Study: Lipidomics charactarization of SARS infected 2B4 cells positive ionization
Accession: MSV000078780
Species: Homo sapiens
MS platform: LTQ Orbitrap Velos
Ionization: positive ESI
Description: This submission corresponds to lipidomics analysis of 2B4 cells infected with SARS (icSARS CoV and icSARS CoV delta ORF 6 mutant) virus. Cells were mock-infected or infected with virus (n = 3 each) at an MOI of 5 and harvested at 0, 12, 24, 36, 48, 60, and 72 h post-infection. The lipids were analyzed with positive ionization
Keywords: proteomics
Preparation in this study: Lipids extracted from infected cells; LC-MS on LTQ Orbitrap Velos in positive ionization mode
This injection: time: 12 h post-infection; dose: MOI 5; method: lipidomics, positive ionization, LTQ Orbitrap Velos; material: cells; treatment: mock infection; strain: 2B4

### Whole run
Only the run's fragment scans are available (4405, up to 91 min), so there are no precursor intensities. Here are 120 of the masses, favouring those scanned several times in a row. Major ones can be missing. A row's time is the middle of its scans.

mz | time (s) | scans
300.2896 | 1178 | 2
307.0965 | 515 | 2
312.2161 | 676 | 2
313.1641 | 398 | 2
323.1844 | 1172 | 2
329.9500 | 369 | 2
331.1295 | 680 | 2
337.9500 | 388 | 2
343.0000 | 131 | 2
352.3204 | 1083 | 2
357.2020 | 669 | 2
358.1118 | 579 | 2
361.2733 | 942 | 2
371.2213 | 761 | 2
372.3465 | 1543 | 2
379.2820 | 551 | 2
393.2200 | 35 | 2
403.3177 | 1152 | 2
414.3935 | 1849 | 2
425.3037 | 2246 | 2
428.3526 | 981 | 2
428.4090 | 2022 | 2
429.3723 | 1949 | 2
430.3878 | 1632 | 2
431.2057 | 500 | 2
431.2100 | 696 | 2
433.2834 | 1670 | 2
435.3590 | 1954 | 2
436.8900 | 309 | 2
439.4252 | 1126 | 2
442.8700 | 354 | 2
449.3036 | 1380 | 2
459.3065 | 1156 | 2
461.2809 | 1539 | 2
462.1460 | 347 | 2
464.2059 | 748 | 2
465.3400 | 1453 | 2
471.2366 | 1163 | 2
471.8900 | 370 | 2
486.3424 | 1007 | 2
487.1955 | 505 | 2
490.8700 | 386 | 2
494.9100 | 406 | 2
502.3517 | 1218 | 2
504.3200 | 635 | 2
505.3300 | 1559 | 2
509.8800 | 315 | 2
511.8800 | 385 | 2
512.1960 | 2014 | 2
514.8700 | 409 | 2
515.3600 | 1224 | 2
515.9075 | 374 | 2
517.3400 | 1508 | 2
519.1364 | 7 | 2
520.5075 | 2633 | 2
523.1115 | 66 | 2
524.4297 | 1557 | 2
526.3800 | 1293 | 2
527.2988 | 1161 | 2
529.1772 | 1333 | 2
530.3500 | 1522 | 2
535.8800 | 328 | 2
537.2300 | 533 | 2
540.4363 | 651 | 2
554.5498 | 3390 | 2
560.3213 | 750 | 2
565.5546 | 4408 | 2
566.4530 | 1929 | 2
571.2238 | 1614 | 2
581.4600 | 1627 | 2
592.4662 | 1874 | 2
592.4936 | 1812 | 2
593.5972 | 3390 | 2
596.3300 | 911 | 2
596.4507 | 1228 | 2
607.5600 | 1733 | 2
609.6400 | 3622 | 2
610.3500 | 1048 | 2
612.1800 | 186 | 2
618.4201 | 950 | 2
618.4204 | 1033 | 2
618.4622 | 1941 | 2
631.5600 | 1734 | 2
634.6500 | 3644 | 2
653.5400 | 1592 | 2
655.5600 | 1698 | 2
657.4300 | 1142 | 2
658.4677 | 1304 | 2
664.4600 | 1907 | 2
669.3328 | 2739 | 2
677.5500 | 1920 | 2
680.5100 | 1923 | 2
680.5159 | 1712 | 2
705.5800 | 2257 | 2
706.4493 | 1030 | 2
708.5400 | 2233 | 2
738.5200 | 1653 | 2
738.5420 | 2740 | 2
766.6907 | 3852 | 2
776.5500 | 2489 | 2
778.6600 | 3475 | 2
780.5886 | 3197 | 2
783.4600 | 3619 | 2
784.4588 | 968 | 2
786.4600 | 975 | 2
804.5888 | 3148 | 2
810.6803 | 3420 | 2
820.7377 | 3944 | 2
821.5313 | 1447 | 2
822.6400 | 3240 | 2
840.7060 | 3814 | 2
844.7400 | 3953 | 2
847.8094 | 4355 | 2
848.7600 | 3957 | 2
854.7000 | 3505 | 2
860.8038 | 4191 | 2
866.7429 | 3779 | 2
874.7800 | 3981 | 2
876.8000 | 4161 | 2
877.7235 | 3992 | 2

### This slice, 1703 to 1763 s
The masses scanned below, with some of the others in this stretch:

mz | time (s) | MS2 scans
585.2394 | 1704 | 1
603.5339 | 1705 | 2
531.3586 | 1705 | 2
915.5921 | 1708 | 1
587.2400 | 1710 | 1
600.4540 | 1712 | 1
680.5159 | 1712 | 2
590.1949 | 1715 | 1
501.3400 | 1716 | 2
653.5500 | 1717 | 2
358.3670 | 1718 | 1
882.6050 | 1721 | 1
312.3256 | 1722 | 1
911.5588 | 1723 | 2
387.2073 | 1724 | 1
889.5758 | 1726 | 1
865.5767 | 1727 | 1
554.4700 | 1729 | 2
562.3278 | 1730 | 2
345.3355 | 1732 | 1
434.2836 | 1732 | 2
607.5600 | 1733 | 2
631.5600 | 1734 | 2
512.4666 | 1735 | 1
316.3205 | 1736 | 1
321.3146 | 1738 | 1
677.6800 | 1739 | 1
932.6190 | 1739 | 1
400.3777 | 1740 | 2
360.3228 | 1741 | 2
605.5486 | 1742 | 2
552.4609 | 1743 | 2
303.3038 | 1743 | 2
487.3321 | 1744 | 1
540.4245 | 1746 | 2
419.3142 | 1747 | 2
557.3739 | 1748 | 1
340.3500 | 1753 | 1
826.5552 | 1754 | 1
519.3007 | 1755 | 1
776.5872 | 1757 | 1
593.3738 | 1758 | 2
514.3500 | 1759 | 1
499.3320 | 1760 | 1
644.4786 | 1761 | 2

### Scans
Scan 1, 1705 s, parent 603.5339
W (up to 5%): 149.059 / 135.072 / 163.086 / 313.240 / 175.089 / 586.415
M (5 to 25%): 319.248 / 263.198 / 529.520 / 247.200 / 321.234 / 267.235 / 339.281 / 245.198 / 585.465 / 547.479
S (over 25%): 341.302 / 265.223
Tentative composition C39H71O4+.

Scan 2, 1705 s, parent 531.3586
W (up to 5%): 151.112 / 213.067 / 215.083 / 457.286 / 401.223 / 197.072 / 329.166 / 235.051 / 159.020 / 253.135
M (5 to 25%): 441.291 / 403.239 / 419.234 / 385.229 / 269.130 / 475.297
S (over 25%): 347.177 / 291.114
Ion C32H52O4P+, likely [M+H]+ of C32H51O4P; structure open. Estimated probability 0.74.
Ranked candidates for C32H51O4P [M+H]+:
- CC(C)(C)c1ccc(OP(OCCCCO)Oc2ccc(C(C)(C)C)cc2C(C)(C)C)c(C(C)(C)C)c1 (in silico) (15%)
- none of these (85%)
Peaks:
- 151.112 C10H15O+
- 269.130 C14H22O3P+
- 291.114 C16H20O3P+
- 347.177 C20H28O3P+
- 403.239 C24H36O3P+
- 419.234 C24H36O4P+
- 475.297 C28H44O4P+ loss of C4H8

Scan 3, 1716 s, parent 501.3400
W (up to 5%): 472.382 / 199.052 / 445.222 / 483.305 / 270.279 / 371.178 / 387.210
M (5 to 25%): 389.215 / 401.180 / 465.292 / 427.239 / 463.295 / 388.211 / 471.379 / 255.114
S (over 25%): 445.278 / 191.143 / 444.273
Precursor loses C4H8 to 445.278. Tentative formulas, best first: C27H49O8+, score 0.20.

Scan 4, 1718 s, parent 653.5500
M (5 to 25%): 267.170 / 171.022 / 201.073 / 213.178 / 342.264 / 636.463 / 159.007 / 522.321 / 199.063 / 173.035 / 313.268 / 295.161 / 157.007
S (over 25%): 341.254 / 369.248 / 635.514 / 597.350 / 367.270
Ion formula C43H73O4+; adduct and structure open. A better scan would help confirm this. Much of the strong signal is not assigned to this ion.

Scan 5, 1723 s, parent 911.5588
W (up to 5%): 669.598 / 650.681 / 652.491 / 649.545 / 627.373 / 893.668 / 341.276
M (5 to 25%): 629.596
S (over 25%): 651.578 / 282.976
Ion formula C47H85NaO13P+; adduct and structure open. A better scan would help confirm this.

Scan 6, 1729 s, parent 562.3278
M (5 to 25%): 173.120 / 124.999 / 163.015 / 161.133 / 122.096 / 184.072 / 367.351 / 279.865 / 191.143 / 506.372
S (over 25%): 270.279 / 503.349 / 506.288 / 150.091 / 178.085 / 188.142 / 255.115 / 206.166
Low-mass fragments fit 161.133 C12H17+, 122.096 C8H12N+.

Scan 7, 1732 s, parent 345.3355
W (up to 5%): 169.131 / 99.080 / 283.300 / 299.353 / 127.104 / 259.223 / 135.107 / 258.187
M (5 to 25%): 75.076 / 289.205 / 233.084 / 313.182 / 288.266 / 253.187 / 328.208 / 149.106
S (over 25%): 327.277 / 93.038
Tentative composition C21H45O3+. A better scan would help confirm this. Much of the strong signal is not assigned to this ion.

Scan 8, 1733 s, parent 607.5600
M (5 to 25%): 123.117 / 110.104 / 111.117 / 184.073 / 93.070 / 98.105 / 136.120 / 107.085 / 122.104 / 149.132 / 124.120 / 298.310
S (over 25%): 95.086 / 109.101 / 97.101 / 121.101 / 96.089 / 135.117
Low-mass fragments fit 149.132 C11H17+, 135.117 C10H15+, 123.117 C9H15+, 121.101 C9H13+, 111.117 C8H15+, 109.101 C8H13+, 107.085 C8H11+, 97.101 C7H13+, 95.086 C7H11+, 93.070 C7H9+.

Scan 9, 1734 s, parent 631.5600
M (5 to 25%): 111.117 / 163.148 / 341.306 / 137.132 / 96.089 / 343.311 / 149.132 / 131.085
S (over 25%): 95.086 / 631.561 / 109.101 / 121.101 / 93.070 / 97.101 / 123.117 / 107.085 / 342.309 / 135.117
Low-mass fragments fit 163.148 C12H19+, 149.132 C11H17+, 137.132 C10H17+, 135.117 C10H15+, 131.085 C10H11+, 123.117 C9H15+, 121.101 C9H13+, 111.117 C8H15+, 109.101 C8H13+, 107.085 C8H11+, 97.101 C7H13+, 95.086 C7H11+, 93.070 C7H9+. Tentative formulas, best first: C36H75N2O6+, score 0.13.

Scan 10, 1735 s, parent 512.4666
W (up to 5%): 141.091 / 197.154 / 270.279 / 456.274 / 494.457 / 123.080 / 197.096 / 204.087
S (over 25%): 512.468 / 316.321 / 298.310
Tentative composition C31H62NO4+. Estimated probability 0.73.
Peaks:
- 141.091 C8H13O2+
- 197.154 C12H21O2+
- 270.279 C17H36NO+
- 298.310 C19H40NO+
- 316.321 C19H42NO2+
- 512.468 precursor

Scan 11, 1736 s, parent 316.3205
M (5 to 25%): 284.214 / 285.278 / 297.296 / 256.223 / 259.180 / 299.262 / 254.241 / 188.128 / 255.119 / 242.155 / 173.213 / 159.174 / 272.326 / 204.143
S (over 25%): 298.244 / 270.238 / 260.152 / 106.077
Tentative composition C19H42NO2+. Much of the strong signal is not assigned to this ion.

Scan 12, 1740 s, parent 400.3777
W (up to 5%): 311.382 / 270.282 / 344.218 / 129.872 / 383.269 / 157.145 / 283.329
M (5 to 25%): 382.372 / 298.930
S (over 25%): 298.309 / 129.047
Tentative composition C24H50NO3+. A better scan would help confirm this. Estimated probability 0.70.
Peaks:
- 298.309 C19H40NO+

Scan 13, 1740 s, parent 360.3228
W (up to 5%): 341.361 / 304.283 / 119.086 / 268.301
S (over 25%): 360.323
Ion formula C22H43NNaO+; adduct and structure open. Another ion of the same compound would help confirm this.

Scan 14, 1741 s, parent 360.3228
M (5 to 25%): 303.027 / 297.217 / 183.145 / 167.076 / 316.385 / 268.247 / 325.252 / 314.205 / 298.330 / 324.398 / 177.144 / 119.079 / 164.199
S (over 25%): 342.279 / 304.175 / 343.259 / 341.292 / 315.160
Ion formula C22H43NNaO+; adduct and structure open. Another ion of the same compound would help confirm this.

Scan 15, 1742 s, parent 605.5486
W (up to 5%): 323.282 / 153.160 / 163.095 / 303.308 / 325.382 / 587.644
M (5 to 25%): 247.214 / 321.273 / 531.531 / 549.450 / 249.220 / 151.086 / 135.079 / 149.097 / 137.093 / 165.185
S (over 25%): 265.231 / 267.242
Ion formula C39H73O4+; adduct and structure open. A better scan would help confirm this. Much of the strong signal is not assigned to this ion.

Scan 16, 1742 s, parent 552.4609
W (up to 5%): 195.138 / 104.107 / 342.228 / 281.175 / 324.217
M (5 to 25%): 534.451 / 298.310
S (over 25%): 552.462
Tentative composition C33H62NO5+. A better scan would help confirm this. Estimated probability 0.76.
Peaks:
- 104.107 C5H14NO+
- 195.138 C12H19O2+
- 281.175 C16H25O4+
- 298.310 C19H40NO+
- 324.217 C18H30NO4+
- 342.228 C18H32NO5+
- 534.451 C33H60NO4+ loss of H2O
- 552.462 precursor

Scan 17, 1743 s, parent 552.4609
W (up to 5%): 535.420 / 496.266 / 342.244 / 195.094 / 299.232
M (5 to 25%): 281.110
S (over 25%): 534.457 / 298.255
Tentative composition C33H62NO5+. A better scan would help confirm this.

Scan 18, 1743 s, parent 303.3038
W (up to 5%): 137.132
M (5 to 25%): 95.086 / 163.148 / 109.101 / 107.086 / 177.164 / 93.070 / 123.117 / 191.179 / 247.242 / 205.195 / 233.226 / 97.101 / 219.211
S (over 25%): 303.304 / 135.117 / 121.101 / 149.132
Ion formula C22H39+; adduct and structure open. Estimated probability 1.00.
Ranked candidates for C22H38 [M+H]+:
- CCC=CCC=CCC=CCC=CCCCCCCCCC (in silico) (11%)
- none of these (89%)
Peaks:
- 93.070 C7H9+
- 95.086 C7H11+
- 97.101 C7H13+
- 107.086 C8H11+
- 109.101 C8H13+
- 121.101 C9H13+
- 123.117 C9H15+
- 135.117 C10H15+
- 137.132 C10H17+
- 149.132 C11H17+
- 163.148 C12H19+
- 177.164 C13H21+
- 191.179 C14H23+
- 205.195 C15H25+ loss of C7H14
- 219.211 C16H27+ loss of C6H12
- 233.226 C17H29+ loss of C5H10
- 247.242 C18H31+ loss of C4H8
- 303.304 precursor

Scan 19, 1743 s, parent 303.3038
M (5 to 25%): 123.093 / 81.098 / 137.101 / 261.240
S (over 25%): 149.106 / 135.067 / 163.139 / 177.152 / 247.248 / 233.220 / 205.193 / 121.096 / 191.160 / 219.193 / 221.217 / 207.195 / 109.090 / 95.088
Ion formula C22H39+; adduct and structure open. A better scan would help confirm this. Much of the strong signal is not assigned to this ion.

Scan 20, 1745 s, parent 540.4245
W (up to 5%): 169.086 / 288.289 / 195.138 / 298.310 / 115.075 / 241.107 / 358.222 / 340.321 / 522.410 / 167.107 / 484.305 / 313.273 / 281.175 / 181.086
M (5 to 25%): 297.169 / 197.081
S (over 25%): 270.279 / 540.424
Tentative composition C31H58NO6+. A better scan would help confirm this. Estimated probability 0.80.
Peaks:
- 169.086 C9H13O3+
- 197.081 C10H13O4+
- 270.279 C17H36NO+
- 297.169 C16H25O5+
- 540.424 precursor

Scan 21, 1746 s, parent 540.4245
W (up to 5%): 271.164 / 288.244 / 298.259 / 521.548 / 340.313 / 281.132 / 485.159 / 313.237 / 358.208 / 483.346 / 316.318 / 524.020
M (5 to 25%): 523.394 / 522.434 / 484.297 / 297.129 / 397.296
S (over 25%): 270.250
Tentative composition C31H58NO6+. A better scan would help confirm this. Much of the strong signal is not assigned to this ion.

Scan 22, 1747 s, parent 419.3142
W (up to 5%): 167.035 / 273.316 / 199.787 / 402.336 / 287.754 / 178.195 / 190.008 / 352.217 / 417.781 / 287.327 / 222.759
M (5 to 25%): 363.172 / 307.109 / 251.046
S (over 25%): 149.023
Ion C26H43O4+, likely [M+H]+ of C26H42O4; structure open. Estimated probability 0.70. Likely class: Benzene and substituted derivatives.
Ranked candidates for C26H42O4 [M+H]+:
- Diisononyl phthalate, CC(C)CCCCCCOC(=O)c1ccccc1C(=O)OCCCCCCC(C)C (12%)
- 2-O-butan-2-yl 1-O-tetradecyl benzene-1,2-dicarboxylate, CCCCCCCCCCCCCCOC(=O)c1ccccc1C(=O)OC(C)CC (6%)
- Octyl decyl phthalate, CCCCCCCCCCOC(=O)c1ccccc1C(=O)OCCCCCCCC (5%)
- Dinonyl phthalate, CCCCCCCCCOC(=O)c1ccccc1C(=O)OCCCCCCCCC (4%)
- 1-O-dodecyl 2-O-(4-methylpentyl) benzene-1,2-dicarboxylate, CCCCCCCCCCCCOC(=O)c1ccccc1C(=O)OCCCC(C)C (3%)
- none of these (70%)
Peaks:
- 149.023 C8H5O3+

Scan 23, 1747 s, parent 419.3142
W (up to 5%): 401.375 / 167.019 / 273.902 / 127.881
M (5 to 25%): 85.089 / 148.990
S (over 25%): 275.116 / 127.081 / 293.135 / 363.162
Tentative composition C26H43O4+. A better scan would help confirm this. Much of the strong signal is not assigned to this ion.

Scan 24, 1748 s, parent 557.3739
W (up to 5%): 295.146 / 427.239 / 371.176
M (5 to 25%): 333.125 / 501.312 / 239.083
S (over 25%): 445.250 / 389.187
Tentative formulas, best first: C34H54O4P+, score 0.39.

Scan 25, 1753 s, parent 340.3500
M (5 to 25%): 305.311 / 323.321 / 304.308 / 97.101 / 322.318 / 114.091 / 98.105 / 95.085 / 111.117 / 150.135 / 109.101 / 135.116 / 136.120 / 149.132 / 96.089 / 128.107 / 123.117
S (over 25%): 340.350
Low-mass fragments fit 135.116 C10H15+, 128.107 C7H14NO+, 123.117 C9H15+, 114.091 C6H12NO+, 111.117 C8H15+, 109.101 C8H13+, 97.101 C7H13+, 95.085 C7H11+.

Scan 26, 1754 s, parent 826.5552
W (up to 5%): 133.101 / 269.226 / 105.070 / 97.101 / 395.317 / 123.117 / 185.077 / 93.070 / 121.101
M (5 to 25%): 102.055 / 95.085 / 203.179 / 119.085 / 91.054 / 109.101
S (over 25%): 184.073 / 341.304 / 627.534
Low-mass fragments fit 119.085 C9H11+, 109.101 C8H13+, 102.055 C4H8NO2+, 95.085 C7H11+, 91.054 C7H7+.

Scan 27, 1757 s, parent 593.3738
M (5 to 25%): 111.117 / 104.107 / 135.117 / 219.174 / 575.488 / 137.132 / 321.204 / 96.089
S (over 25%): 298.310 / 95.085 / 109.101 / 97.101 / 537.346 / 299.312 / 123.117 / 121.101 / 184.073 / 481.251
Low-mass fragments fit 137.132 C10H17+, 135.117 C10H15+, 123.117 C9H15+, 121.101 C9H13+, 111.117 C8H15+, 109.101 C8H13+, 104.107 C5H14NO+, 97.101 C7H13+, 95.085 C7H11+. Often a marker: 104.107 (choline); isomers are possible.

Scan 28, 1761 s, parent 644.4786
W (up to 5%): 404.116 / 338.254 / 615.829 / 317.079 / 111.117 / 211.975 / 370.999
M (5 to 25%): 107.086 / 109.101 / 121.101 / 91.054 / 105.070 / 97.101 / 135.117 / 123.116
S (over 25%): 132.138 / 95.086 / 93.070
Low-mass fragments fit 135.117 C10H15+, 132.138 C7H18NO+, 123.116 C9H15+, 121.101 C9H13+, 109.101 C8H13+, 107.086 C8H11+, 105.070 C8H9+, 97.101 C7H13+, 95.086 C7H11+, 93.070 C7H9+, 91.054 C7H7+.

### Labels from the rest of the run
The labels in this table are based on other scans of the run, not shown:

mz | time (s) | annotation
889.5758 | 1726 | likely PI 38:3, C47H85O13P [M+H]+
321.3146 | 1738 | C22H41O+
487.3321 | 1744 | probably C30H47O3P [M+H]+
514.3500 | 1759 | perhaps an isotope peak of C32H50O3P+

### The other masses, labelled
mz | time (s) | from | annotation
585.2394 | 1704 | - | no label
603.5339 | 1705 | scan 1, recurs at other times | tentatively C39H71O4+ (perhaps background, or a peak's tail)
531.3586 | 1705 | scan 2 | probably C32H51O4P [M+H]+
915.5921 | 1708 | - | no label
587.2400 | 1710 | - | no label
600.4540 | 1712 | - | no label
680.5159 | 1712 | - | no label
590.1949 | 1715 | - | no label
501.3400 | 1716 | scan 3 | no label
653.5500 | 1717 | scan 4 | probably C43H73O4+ (the spectrum may be mixed)
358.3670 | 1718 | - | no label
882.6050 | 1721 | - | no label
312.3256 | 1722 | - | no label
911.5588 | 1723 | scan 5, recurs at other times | probably C47H85NaO13P+ (perhaps background, or a peak's tail)
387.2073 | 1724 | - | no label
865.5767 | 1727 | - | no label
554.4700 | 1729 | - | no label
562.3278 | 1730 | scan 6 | no label
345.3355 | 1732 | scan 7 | tentatively C21H45O3+ (the spectrum may be mixed)
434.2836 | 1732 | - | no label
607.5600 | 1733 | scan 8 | no label
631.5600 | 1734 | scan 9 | no label
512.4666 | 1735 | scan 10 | tentatively C31H62NO4+
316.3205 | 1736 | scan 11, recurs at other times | tentatively C19H42NO2+ (the spectrum may be mixed) (perhaps background, or a peak's tail)
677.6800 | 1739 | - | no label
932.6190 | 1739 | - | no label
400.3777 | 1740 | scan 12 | tentatively C24H50NO3+
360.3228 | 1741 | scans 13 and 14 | probably C22H43NNaO+
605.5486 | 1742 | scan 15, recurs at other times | probably C39H73O4+ (the spectrum may be mixed) (perhaps background, or a peak's tail)
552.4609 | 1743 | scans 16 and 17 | tentatively C33H62NO5+
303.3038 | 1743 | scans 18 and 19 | C22H39+
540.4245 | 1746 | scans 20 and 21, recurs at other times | tentatively C31H58NO6+ (perhaps background, or a peak's tail)
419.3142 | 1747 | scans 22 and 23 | probably C26H42O4 [M+H]+
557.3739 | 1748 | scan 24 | no label
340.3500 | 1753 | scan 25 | no label
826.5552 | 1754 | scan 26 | no label
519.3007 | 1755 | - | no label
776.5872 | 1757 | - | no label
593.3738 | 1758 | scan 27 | no label
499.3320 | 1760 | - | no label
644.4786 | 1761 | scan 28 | no label